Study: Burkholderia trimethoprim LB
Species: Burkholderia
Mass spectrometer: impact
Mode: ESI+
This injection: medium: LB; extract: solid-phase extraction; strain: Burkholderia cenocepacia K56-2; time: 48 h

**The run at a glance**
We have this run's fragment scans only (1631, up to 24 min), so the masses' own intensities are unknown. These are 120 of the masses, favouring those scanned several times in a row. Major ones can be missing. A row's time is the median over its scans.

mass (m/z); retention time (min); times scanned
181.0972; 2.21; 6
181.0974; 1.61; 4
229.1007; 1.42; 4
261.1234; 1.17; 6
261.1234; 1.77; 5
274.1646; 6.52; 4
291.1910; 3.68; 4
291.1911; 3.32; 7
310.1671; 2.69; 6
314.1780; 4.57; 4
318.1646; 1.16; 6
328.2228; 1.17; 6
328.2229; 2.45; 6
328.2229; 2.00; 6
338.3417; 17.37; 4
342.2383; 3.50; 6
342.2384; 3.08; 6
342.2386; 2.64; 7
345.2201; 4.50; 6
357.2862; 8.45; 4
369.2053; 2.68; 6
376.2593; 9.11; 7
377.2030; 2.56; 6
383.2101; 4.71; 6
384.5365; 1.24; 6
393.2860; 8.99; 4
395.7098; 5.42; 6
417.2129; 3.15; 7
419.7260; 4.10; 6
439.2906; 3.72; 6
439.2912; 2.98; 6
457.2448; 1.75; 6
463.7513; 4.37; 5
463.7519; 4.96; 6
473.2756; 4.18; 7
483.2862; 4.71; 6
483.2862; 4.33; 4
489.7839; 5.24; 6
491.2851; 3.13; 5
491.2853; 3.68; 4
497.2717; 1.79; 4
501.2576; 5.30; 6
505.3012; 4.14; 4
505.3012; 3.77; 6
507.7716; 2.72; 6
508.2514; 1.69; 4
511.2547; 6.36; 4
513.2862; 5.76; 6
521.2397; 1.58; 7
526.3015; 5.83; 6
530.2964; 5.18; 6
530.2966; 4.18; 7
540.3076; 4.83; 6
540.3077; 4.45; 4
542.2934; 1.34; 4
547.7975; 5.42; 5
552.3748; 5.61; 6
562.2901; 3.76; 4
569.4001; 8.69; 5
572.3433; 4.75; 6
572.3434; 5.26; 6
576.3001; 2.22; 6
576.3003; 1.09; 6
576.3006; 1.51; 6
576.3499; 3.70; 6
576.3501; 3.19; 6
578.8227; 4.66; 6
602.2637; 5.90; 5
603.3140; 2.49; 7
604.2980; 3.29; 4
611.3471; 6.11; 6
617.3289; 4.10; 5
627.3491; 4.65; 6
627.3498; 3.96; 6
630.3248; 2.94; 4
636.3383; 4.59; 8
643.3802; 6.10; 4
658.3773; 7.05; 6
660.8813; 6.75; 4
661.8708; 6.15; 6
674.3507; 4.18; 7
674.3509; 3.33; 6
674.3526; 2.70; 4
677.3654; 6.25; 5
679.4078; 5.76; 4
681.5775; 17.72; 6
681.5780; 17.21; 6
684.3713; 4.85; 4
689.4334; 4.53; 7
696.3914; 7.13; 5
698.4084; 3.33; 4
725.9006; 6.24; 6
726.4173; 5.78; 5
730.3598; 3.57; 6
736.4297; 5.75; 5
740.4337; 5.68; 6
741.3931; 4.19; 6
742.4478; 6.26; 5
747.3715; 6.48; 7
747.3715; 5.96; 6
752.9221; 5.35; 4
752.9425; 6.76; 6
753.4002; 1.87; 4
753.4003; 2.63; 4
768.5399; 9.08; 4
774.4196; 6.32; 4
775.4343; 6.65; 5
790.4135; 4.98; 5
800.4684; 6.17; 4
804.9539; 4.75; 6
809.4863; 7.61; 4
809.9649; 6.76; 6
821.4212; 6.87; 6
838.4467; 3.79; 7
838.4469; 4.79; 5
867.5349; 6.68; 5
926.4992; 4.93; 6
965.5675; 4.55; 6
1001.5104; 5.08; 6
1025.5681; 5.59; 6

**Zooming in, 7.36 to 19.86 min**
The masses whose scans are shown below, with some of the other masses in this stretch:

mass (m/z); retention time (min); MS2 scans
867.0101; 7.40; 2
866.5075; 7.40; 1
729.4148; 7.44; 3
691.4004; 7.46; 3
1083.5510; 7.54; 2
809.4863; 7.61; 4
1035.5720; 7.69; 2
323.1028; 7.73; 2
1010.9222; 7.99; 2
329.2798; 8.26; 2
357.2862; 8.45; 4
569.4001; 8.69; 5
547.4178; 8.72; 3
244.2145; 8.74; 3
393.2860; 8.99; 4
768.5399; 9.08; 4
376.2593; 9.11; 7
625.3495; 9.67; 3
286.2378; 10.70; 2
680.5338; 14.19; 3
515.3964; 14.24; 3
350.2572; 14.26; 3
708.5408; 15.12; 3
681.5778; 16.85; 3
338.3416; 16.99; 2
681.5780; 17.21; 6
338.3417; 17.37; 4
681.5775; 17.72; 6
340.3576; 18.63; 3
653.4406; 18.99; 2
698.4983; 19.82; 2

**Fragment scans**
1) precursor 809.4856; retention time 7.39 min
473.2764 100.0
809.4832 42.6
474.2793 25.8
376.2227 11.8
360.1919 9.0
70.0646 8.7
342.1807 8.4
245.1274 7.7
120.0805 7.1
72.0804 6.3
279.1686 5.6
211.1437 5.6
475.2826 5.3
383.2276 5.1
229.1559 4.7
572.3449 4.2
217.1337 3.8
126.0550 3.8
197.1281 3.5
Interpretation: Low-mass fragments fit 72.0804 C4H10N+, 70.0646 C4H8N+. No formula scored well. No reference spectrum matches.

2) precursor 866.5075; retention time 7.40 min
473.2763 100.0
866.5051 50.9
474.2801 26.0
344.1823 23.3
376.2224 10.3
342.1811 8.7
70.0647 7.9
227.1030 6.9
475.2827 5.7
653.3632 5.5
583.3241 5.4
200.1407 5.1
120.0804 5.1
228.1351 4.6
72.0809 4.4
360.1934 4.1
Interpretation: Low-mass fragments fit 70.0647 C4H8N+. No formula scored well. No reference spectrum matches.

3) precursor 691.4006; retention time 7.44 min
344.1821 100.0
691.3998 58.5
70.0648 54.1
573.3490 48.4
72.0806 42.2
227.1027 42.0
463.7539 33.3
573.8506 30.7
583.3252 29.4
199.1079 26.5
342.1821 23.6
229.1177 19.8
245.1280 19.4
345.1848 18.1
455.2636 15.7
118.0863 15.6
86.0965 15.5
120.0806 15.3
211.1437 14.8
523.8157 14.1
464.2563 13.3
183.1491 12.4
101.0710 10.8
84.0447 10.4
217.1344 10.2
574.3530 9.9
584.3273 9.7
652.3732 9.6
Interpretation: Low-mass fragments fit 118.0863 C5H12NO2+, 101.0710 C4H9N2O+, 86.0965 C5H12N+, 84.0447 C4H6NO+, 72.0806 C4H10N+, 70.0648 C4H8N+. No formula scored well. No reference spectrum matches.

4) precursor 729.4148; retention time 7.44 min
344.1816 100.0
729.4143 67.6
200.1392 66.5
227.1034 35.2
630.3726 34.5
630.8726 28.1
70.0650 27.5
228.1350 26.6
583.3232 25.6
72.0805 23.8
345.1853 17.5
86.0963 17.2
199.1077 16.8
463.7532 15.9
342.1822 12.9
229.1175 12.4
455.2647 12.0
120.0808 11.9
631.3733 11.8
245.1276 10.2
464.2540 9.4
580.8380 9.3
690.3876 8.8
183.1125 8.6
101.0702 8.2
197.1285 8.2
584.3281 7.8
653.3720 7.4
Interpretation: Low-mass fragments fit 101.0702 C4H9N2O+, 86.0963 C5H12N+, 72.0805 C4H10N+, 70.0650 C4H8N+. No formula scored well. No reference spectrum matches.

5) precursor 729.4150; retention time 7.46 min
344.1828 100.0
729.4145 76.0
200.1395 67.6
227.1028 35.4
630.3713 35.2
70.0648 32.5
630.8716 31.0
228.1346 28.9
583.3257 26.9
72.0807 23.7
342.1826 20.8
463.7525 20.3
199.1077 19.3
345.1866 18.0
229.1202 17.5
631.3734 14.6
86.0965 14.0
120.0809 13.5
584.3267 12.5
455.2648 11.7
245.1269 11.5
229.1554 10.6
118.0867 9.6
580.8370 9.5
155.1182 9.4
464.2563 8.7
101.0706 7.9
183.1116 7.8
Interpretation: Low-mass fragments fit 155.1182 C8H15N2O+, 118.0867 C5H12NO2+, 101.0706 C4H9N2O+, 86.0965 C5H12N+, 72.0807 C4H10N+, 70.0648 C4H8N+. No formula scored well. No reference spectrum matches.

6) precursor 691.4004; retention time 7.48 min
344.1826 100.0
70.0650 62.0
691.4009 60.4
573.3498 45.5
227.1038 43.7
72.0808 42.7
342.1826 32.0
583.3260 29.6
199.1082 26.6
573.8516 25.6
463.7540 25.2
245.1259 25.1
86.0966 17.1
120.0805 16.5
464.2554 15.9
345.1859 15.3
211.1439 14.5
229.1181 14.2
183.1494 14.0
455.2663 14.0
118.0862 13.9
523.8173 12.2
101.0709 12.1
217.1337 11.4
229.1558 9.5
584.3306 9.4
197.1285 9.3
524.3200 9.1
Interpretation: Low-mass fragments fit 118.0862 C5H12NO2+, 101.0709 C4H9N2O+, 86.0966 C5H12N+, 72.0808 C4H10N+, 70.0650 C4H8N+. No formula scored well. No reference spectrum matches.

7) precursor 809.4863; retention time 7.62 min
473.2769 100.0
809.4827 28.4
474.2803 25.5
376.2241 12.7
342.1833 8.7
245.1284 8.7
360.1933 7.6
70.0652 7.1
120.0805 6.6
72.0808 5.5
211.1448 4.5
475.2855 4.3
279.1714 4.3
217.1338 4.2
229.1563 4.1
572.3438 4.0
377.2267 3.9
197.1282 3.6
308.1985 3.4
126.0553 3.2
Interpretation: Low-mass fragments fit 72.0808 C4H10N+, 70.0652 C4H8N+. No formula scored well. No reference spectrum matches.

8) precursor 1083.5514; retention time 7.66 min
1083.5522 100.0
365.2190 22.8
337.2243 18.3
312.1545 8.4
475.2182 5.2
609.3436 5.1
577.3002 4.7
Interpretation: Best ion formula, uncertain: C55H75N10O13+. Confidence 0.61.
Fragment ions:
  m/z 1083.5522 C55H75N10O13+ (precursor)
  m/z 312.1545 C14H22N3O5+

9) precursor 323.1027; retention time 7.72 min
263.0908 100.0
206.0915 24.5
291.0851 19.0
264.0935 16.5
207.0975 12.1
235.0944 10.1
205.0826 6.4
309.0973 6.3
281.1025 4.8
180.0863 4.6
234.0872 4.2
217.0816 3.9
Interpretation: Ion formula C18H15N2O4+; adduct and structure open. A better scan would help confirm this. Much of the strong signal is not assigned to this ion.

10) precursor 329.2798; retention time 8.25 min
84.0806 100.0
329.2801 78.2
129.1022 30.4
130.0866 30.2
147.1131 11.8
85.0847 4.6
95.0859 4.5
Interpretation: [M+H]+ of C18H36N2O3; a weak lead is Lauroyl Lysine, CCCCCCCCCCCC(=O)NCCCCC(N)C(=O)O or something close to it. Confidence 0.64. Likely class: Carboxylic acids and derivatives.
Fragment ions:
  m/z 329.2801 C18H37N2O3+ (precursor)
  m/z 147.1131 C6H15N2O2+ (loss of C12H22O)
  m/z 130.0866 C6H12NO2+ (loss of C12H25NO)
  m/z 129.1022 C6H13N2O+
  m/z 95.0859 C7H11+
  m/z 84.0806 C5H10N+

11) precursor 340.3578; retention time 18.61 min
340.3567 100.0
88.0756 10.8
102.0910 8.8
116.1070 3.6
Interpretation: [M+H]+ of C22H45NO; a weak lead is Docosanamide, CCCCCCCCCCCCCCCCCCCCCC(N)=O or something close to it. Confidence 0.69. Likely class: Fatty Acyls.
Fragment ions:
  m/z 340.3567 C22H46NO+ (precursor)
  m/z 116.1070 C6H14NO+
  m/z 102.0910 C5H12NO+
  m/z 88.0756 C4H10NO+

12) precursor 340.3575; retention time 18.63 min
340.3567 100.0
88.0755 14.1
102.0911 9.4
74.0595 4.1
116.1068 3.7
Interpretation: [M+H]+ of C22H45NO; a weak lead is Docosanamide, CCCCCCCCCCCCCCCCCCCCCC(N)=O or something close to it. Confidence 0.69. Likely class: Fatty Acyls.
Fragment ions:
  m/z 340.3567 C22H46NO+ (precursor)
  m/z 116.1068 C6H14NO+
  m/z 102.0911 C5H12NO+
  m/z 88.0755 C4H10NO+
  m/z 74.0595 C3H8NO+

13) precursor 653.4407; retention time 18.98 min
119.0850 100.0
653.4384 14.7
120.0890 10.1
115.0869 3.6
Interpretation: Best ion formula, uncertain: C40H61O7+. This ion alone may not settle the call. Confidence 0.72.
Fragment ions:
  m/z 653.4384 C40H61O7+ (precursor)
  m/z 119.0850 C9H11+

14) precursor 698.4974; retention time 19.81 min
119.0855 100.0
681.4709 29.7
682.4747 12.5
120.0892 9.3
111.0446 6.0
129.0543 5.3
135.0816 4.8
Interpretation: C42H68NO7+; most likely C42H64O7 as [M+NH4]+. No structure assigned. Confidence 0.72.
Chance of each structure for C42H64O7 [M+NH4]+:
  CCCCCCCCCCCCCCCCCC(=O)OCC(O)C1OC(c2ccc(C)c(C)c2)OC2COC(c3ccc(C)c(C)c3)OC21 33%
  none of these 67%
Fragment ions:
  m/z 681.4709 C42H65O7+ (loss of NH3)
  m/z 129.0543 C6H9O3+
  m/z 119.0855 C9H11+
  m/z 111.0446 C6H7O2+

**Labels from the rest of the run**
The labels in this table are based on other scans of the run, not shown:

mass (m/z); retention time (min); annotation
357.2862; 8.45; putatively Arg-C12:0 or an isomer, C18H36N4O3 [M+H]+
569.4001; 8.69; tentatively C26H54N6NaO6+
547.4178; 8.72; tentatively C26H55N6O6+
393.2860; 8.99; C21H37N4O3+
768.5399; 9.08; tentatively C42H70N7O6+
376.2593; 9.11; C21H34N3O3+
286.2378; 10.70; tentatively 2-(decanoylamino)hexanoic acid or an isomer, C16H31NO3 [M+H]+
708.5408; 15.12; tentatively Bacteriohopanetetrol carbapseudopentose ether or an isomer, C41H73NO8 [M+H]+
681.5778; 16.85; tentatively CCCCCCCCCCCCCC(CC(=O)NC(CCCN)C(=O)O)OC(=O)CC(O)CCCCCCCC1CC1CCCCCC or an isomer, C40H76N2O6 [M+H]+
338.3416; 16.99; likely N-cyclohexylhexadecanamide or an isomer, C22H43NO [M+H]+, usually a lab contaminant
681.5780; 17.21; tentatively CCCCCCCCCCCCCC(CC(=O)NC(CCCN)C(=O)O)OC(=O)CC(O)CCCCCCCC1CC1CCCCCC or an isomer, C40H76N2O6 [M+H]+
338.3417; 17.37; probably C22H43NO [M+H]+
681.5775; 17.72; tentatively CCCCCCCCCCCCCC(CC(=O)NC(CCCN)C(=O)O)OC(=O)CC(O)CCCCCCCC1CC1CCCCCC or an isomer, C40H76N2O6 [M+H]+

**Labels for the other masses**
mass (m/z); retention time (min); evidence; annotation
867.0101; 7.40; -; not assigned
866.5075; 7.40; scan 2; not assigned
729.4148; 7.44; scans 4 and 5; not assigned
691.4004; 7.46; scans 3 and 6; not assigned
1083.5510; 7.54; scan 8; tentatively C55H75N10O13+
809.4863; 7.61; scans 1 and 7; not assigned
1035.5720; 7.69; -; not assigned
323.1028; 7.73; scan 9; probably C18H15N2O4+ (the spectrum may be mixed)
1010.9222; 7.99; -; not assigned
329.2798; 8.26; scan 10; tentatively Lauroyl Lysine or an isomer, C18H36N2O3 [M+H]+
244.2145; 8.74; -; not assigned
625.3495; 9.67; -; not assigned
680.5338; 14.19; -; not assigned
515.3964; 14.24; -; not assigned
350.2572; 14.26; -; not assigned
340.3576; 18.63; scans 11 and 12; tentatively Docosanamide or an isomer, C22H45NO [M+H]+, usually a lab contaminant
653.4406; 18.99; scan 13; tentatively C40H61O7+
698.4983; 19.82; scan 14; probably C42H64O7 [M+NH4]+